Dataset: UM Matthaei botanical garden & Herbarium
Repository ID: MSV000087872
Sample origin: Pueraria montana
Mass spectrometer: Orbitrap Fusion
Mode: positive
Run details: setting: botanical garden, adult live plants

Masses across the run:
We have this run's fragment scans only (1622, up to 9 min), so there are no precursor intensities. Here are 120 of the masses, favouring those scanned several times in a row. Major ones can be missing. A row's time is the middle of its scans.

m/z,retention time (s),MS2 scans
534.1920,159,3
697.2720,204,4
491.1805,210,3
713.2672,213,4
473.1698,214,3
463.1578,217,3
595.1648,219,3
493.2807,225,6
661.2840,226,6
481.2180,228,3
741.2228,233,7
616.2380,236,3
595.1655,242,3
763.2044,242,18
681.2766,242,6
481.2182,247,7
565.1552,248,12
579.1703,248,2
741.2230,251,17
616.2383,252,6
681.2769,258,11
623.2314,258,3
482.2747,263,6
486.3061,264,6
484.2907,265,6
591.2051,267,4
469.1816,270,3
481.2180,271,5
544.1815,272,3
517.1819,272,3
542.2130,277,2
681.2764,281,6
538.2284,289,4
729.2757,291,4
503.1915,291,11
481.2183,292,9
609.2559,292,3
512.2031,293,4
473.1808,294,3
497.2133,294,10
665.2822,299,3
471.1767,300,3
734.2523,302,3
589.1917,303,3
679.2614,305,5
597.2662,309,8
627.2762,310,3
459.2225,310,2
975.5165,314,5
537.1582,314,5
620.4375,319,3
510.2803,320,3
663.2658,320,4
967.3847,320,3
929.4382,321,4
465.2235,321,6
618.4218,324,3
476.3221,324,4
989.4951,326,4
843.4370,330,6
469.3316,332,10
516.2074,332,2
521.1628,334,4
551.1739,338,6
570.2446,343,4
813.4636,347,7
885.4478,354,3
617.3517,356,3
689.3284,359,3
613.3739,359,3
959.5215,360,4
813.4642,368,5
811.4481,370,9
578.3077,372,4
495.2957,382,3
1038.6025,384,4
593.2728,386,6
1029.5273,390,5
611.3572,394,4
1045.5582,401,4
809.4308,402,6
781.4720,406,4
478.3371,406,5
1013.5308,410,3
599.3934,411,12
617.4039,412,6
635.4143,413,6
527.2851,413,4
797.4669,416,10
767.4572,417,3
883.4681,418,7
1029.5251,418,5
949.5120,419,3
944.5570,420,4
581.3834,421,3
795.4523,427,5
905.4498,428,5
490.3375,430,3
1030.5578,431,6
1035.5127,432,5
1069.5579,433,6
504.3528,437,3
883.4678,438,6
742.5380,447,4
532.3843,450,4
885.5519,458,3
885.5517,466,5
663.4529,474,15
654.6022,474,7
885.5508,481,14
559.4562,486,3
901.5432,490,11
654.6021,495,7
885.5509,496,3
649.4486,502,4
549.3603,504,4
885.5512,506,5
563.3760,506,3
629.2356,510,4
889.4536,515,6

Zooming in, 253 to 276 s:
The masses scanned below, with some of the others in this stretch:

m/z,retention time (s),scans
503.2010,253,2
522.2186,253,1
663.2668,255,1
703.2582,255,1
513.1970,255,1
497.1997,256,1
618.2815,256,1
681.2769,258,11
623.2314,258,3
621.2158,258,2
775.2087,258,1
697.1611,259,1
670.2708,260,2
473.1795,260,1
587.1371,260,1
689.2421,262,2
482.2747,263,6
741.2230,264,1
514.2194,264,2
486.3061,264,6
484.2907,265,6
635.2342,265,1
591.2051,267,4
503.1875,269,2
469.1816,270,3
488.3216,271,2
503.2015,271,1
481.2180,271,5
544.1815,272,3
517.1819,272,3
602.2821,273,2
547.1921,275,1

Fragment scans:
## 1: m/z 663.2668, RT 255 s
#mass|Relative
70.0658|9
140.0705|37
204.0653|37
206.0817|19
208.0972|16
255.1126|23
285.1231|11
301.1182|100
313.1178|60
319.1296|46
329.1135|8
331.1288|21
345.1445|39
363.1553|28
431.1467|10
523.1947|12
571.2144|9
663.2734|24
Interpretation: Fragments with one fitting formula: 140.0705 C7H10NO2+, 70.0658 C4H8N+.

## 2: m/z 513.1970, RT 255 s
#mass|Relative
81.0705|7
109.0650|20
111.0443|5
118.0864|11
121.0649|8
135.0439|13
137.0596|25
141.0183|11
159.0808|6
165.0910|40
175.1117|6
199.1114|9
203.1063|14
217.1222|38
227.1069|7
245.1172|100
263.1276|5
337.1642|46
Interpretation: Composition C24H33O12+; not identified further.

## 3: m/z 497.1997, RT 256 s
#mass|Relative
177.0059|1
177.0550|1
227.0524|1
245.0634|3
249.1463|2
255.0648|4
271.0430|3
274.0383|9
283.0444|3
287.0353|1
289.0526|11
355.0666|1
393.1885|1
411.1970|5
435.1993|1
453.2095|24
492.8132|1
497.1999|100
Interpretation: Ion C22H34NaO11+, likely [M+Na]+ of C22H34O11; structure open.

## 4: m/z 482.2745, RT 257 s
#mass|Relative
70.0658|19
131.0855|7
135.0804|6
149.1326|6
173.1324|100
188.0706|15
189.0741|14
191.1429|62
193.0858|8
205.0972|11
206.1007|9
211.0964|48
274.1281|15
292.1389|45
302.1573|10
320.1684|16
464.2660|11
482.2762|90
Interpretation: Composition C25H40NO8+; not identified further.

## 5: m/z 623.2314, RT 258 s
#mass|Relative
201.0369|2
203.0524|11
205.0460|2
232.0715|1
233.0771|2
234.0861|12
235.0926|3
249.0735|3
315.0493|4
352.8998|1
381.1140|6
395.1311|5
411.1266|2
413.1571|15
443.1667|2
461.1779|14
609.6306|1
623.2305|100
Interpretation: Ion C28H40NaO14+, likely [M+Na]+ of C28H40O14; structure open. Class: Lignan glycosides.
Structure candidates for C28H40O14 [M+Na]+, most likely first:
COc1cc(C(OC2OC(CO)C(O)C(O)C2O)C(CO)Oc2c(OC)cc(CCCO)cc2OC)cc(OC)c1O (in silico), p=0.19
other, p=0.81

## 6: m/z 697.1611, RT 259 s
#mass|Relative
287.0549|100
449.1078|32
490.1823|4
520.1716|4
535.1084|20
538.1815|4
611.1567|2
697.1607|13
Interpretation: Losses from the precursor: C6H10O5 to 535.1084. Ion C30H33O19+, likely [M+H]+ of C30H32O19; structure open. Class: Flavonoids.

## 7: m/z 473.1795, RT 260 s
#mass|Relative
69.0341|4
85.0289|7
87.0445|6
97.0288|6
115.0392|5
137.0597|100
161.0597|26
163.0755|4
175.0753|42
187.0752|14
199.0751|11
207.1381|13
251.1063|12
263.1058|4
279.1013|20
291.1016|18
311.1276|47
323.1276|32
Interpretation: Composition C25H29O9+; not identified further.

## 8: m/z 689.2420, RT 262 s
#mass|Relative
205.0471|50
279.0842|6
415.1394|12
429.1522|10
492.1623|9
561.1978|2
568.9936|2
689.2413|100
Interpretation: Ion C32H42NaO15+, likely [M+Na]+ of C32H42O15; structure open.
Structure candidates for C32H42O15 [M+Na]+, most likely first:
COc1cc(C(O)C(CO)Oc2c(OC)cc(C(O)C(CO)Oc3c(OC)cc(C(O)C(O)CO)cc3OC)cc2OC)ccc1O (in silico), p=0.13
other, p=0.87

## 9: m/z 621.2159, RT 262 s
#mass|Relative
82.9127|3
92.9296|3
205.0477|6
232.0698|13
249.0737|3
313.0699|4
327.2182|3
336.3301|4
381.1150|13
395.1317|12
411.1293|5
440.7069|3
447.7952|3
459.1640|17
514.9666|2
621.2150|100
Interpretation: Ion C28H38NaO14+, likely [M+Na]+ of C28H38O14; structure open. Class: Lignan glycosides.
Structure candidates for C28H38O14 [M+Na]+, most likely first:
COc1cc(C=CCO)cc(OC)c1OC(CO)C(O)c1cc(OC)c(OC2OC(CO)C(O)C(O)C2O)c(OC)c1, p=0.44
COc1cc(C(O)C(COC2OC(CO)C(O)C(O)C2O)Oc2c(OC)cc(CC=CO)cc2OC)cc(OC)c1O, p=0.04
COc1cc(OC(CO)C(O)c2cc(OC)c(OC3OC(CO)C(O)C(O)C3O)c(OC)c2)c(OC)cc1C=CCO, p=0.04
other, p=0.48

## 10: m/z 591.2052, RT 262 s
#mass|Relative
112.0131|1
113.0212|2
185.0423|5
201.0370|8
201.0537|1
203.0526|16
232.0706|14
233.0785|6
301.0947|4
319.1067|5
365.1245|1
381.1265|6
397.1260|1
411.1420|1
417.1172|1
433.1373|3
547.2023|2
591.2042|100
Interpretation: Ion C27H36NaO13+, likely [M+Na]+ of C27H36O13; structure open.
Structure candidates for C27H36O13 [M+Na]+, most likely first:
Guaiacylglycerol beta-sinapyl ether 7-O-glucoside, COc1cc(C(OC2OC(CO)C(O)C(O)C2O)C(CO)Oc2c(OC)cc(C=CCO)cc2OC)ccc1O, p=0.46
COc1cc(C=CCO)ccc1OC(CO)C(OC1OC(CO)C(O)C(O)C1O)c1cc(OC)c(O)c(OC)c1, p=0.13
Citrusin B, COc1cc(C(O)C(CO)Oc2c(OC)cc(C=CCO)cc2OC)ccc1OC1OC(CO)C(O)C(O)C1O, p=0.06
other, p=0.35

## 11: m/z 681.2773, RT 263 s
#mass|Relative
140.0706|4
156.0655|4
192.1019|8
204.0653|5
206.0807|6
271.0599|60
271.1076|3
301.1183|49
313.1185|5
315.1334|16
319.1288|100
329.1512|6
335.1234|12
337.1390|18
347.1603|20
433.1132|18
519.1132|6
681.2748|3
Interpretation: Candidate ion formulas, none certain: C34H41N4O11+, score 0.13.

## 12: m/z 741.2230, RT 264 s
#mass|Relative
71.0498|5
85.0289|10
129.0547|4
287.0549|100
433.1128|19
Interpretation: Ion C33H41O19+, likely [M+H]+ of C33H40O19; structure open. Class: Flavonoids.
Structure candidates for C33H40O19 [M+H]+, most likely first:
Kaempferol-3-Glucoside-2''-Rhamnoside-7-Rhamnoside, CC1OC(Oc2cc(O)c3c(=O)c(OC4OC(CO)C(O)C(O)C4OC4OC(C)C(O)C(O)C4O)c(-c4ccc(O)cc4)oc3c2)C(O)C(O)C1O, p=0.16
CC1OC(Oc2cc(O)c3c(=O)c(OC4OC(C)C(O)C(O)C4OC4OC(CO)C(O)C(O)C4O)c(-c4ccc(O)cc4)oc3c2)C(O)C(O)C1O, p=0.10
CC1OC(Oc2c(-c3ccc(O)cc3)oc3cc(OC4OC(CO)C(O)C(O)C4OC4OC(C)C(O)C(O)C4O)cc(O)c3c2=O)C(O)C(O)C1O, p=0.09
CC1OC(Oc2cc(O)c3c(=O)c(OC4OC(C)C(OC5OC(CO)C(O)C(O)C5O)C(O)C4O)c(-c4ccc(O)cc4)oc3c2)C(O)C(O)C1O, p=0.08
other, p=0.57

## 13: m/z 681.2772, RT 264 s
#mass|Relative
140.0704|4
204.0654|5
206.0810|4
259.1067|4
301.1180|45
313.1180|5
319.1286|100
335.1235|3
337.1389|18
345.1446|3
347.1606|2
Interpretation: Best ion formula, uncertain: C34H41N4O11+. A better scan would help confirm this.

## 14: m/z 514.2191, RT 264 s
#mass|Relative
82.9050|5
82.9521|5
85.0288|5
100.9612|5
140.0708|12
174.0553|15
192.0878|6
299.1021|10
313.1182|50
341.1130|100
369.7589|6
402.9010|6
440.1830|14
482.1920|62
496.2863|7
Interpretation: Losses from the precursor: CH4O to 482.1920. Fragments with one fitting formula: 140.0708 C7H10NO2+.

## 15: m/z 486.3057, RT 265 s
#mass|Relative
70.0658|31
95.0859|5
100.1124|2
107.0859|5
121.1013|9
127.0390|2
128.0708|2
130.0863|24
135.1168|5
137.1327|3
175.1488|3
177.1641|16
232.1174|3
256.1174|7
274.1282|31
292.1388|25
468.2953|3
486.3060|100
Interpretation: Best ion formula, uncertain: C25H44NO8+.

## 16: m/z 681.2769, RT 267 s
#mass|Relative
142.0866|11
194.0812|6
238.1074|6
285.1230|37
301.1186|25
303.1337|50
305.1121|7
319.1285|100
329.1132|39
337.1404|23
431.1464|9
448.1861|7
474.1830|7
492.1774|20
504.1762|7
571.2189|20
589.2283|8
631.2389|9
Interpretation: Ion C34H41N4O11+, likely [M+H]+ of C34H40N4O11; structure open. A better scan would help confirm this.

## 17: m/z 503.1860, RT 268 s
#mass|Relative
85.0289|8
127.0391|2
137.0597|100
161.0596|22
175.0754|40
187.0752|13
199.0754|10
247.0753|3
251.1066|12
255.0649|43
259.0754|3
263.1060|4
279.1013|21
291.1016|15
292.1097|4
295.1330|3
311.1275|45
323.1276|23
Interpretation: Fragments with one fitting formula: 85.0289 C4H5O2+. Candidate ion formulas, none certain: C21H31N2O12+, score 0.37; C33H27O5+, score 0.35.

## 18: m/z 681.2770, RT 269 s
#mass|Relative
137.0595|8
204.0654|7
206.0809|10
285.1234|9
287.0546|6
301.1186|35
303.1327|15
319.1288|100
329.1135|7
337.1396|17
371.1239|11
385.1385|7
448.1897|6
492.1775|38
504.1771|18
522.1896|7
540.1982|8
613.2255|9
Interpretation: Ion C34H41N4O11+, likely [M+H]+ of C34H40N4O11; structure open. A better scan would help confirm this.

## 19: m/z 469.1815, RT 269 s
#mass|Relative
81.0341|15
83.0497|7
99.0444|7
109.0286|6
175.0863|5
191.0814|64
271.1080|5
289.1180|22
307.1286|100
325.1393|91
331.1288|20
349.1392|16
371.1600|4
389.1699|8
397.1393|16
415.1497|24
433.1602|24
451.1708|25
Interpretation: Losses from the precursor: H2O to 451.1708, 2 H2O to 433.1602, 3 H2O to 415.1497, C6H10O5 to 307.1286. Best ion formula, uncertain: C21H29N2O10+.

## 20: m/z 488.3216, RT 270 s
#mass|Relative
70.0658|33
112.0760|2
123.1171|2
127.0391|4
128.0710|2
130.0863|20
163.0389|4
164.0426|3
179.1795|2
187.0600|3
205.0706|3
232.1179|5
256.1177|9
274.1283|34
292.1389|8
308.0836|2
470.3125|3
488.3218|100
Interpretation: Best ion formula, uncertain: C25H46NO8+.

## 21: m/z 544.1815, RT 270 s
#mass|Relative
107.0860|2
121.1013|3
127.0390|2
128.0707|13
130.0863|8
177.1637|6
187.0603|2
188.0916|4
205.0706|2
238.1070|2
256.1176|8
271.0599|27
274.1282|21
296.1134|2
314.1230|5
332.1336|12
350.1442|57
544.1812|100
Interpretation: Best ion formula, uncertain: C27H30NO11+.

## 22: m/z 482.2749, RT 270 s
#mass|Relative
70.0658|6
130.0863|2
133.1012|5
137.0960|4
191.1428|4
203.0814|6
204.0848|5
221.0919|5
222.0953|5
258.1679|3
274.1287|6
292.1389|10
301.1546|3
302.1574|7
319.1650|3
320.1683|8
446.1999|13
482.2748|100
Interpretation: Composition C25H40NO8+; not identified further. A better scan would help confirm this.

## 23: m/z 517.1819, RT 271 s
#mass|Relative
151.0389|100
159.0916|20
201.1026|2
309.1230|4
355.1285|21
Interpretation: Ion C25H29N2O10+, likely [M+H]+ of C25H28N2O10; structure open. Class: Benzene and substituted derivatives.
Structure candidates for C25H28N2O10 [M+H]+, most likely first:
COc1cc(C(=O)NC(Cc2c[nH]c3ccccc23)C(=O)O)ccc1OC1OC(CO)C(O)C(O)C1O (in silico), p=0.14
other, p=0.86

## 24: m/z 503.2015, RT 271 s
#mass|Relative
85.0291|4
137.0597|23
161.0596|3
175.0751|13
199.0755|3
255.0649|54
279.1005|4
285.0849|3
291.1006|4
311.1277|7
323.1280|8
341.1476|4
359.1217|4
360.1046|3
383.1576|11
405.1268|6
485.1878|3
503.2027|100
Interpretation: Ion C23H32N2NaO9+, likely [M+Na]+ of C23H32N2O9; structure open. Another ion of the same compound would help confirm this.

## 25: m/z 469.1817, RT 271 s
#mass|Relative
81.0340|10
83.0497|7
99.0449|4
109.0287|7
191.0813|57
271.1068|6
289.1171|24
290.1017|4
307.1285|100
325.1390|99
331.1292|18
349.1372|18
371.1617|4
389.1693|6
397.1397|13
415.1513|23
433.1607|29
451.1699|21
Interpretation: Losses from the precursor: 2 H2O to 433.1607, 3 H2O to 415.1513, C6H10O5 to 307.1285, C6H12O6 to 289.1171. Best ion formula, uncertain: C21H29N2O10+.

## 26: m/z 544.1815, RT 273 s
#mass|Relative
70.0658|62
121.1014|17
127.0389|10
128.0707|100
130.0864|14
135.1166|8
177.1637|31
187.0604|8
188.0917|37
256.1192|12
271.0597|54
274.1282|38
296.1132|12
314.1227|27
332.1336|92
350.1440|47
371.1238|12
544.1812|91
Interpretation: Best ion formula, uncertain: C27H30NO11+.

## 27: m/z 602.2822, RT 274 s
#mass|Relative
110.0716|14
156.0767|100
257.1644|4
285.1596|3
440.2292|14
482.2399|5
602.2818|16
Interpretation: Losses from the precursor: C6H10O5 to 440.2292. Fragments with one fitting formula: 156.0767 C6H10N3O2+. Candidate ion formulas, none certain: C29H40N5O9+, score 0.25.

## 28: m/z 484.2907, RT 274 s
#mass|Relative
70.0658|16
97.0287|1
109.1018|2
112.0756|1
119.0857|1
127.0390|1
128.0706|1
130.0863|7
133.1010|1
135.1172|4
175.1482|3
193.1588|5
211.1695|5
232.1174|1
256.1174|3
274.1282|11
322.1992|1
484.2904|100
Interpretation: Best ion formula, uncertain: C25H42NO8+. A better scan would help confirm this.

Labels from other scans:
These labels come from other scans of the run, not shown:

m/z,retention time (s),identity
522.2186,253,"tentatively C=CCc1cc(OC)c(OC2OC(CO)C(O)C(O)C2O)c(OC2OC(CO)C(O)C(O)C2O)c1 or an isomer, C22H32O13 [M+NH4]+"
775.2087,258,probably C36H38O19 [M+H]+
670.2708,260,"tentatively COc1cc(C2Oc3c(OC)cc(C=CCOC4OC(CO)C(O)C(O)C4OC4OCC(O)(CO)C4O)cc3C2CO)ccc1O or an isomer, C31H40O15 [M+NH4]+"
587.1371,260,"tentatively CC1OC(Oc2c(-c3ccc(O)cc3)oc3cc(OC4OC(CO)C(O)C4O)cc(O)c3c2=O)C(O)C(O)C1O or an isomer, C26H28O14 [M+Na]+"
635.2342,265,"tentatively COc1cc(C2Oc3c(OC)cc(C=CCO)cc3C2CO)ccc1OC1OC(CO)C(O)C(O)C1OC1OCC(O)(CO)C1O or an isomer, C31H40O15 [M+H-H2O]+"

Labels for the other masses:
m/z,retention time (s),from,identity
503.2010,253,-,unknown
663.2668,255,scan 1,unknown
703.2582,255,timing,probably [M+Na]+ of the molecule that gives 681.2769 (C34H40N4O11)
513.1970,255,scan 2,C24H33O12+
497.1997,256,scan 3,probably C22H34O11 [M+Na]+
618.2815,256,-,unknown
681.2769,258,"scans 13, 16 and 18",probably C34H40N4O11 [M+H]+
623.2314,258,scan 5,probably C28H40O14 [M+Na]+
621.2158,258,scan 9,probably C28H38O14 [M+Na]+
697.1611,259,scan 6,probably C30H32O19 [M+H]+
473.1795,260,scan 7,C25H29O9+
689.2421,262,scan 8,probably C32H42O15 [M+Na]+
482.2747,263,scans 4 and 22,C25H40NO8+
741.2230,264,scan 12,probably C33H40O19 [M+H]+
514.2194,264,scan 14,unknown
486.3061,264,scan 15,tentatively C25H44NO8+
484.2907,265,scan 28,tentatively C25H42NO8+
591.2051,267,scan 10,probably C27H36O13 [M+Na]+
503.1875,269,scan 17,unknown
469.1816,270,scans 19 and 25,tentatively C21H29N2O10+
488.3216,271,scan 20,tentatively C25H46NO8+
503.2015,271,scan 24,probably C23H32N2O9 [M+Na]+
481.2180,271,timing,probably [M+H]+ of the molecule that gives 503.2015 (C23H32N2O9)
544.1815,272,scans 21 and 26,tentatively C27H30NO11+
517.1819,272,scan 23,probably C25H28N2O10 [M+H]+
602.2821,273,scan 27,unknown
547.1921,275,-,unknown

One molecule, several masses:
- At 258 s, 2 masses probably come from one molecule, C34H40N4O11: 681.2769 [M+H]+ and 703.2582 [M+Na]+.
- At 271 s, 2 masses probably come from one molecule, C23H32N2O9: 503.2015 [M+Na]+ and 481.2180 [M+H]+.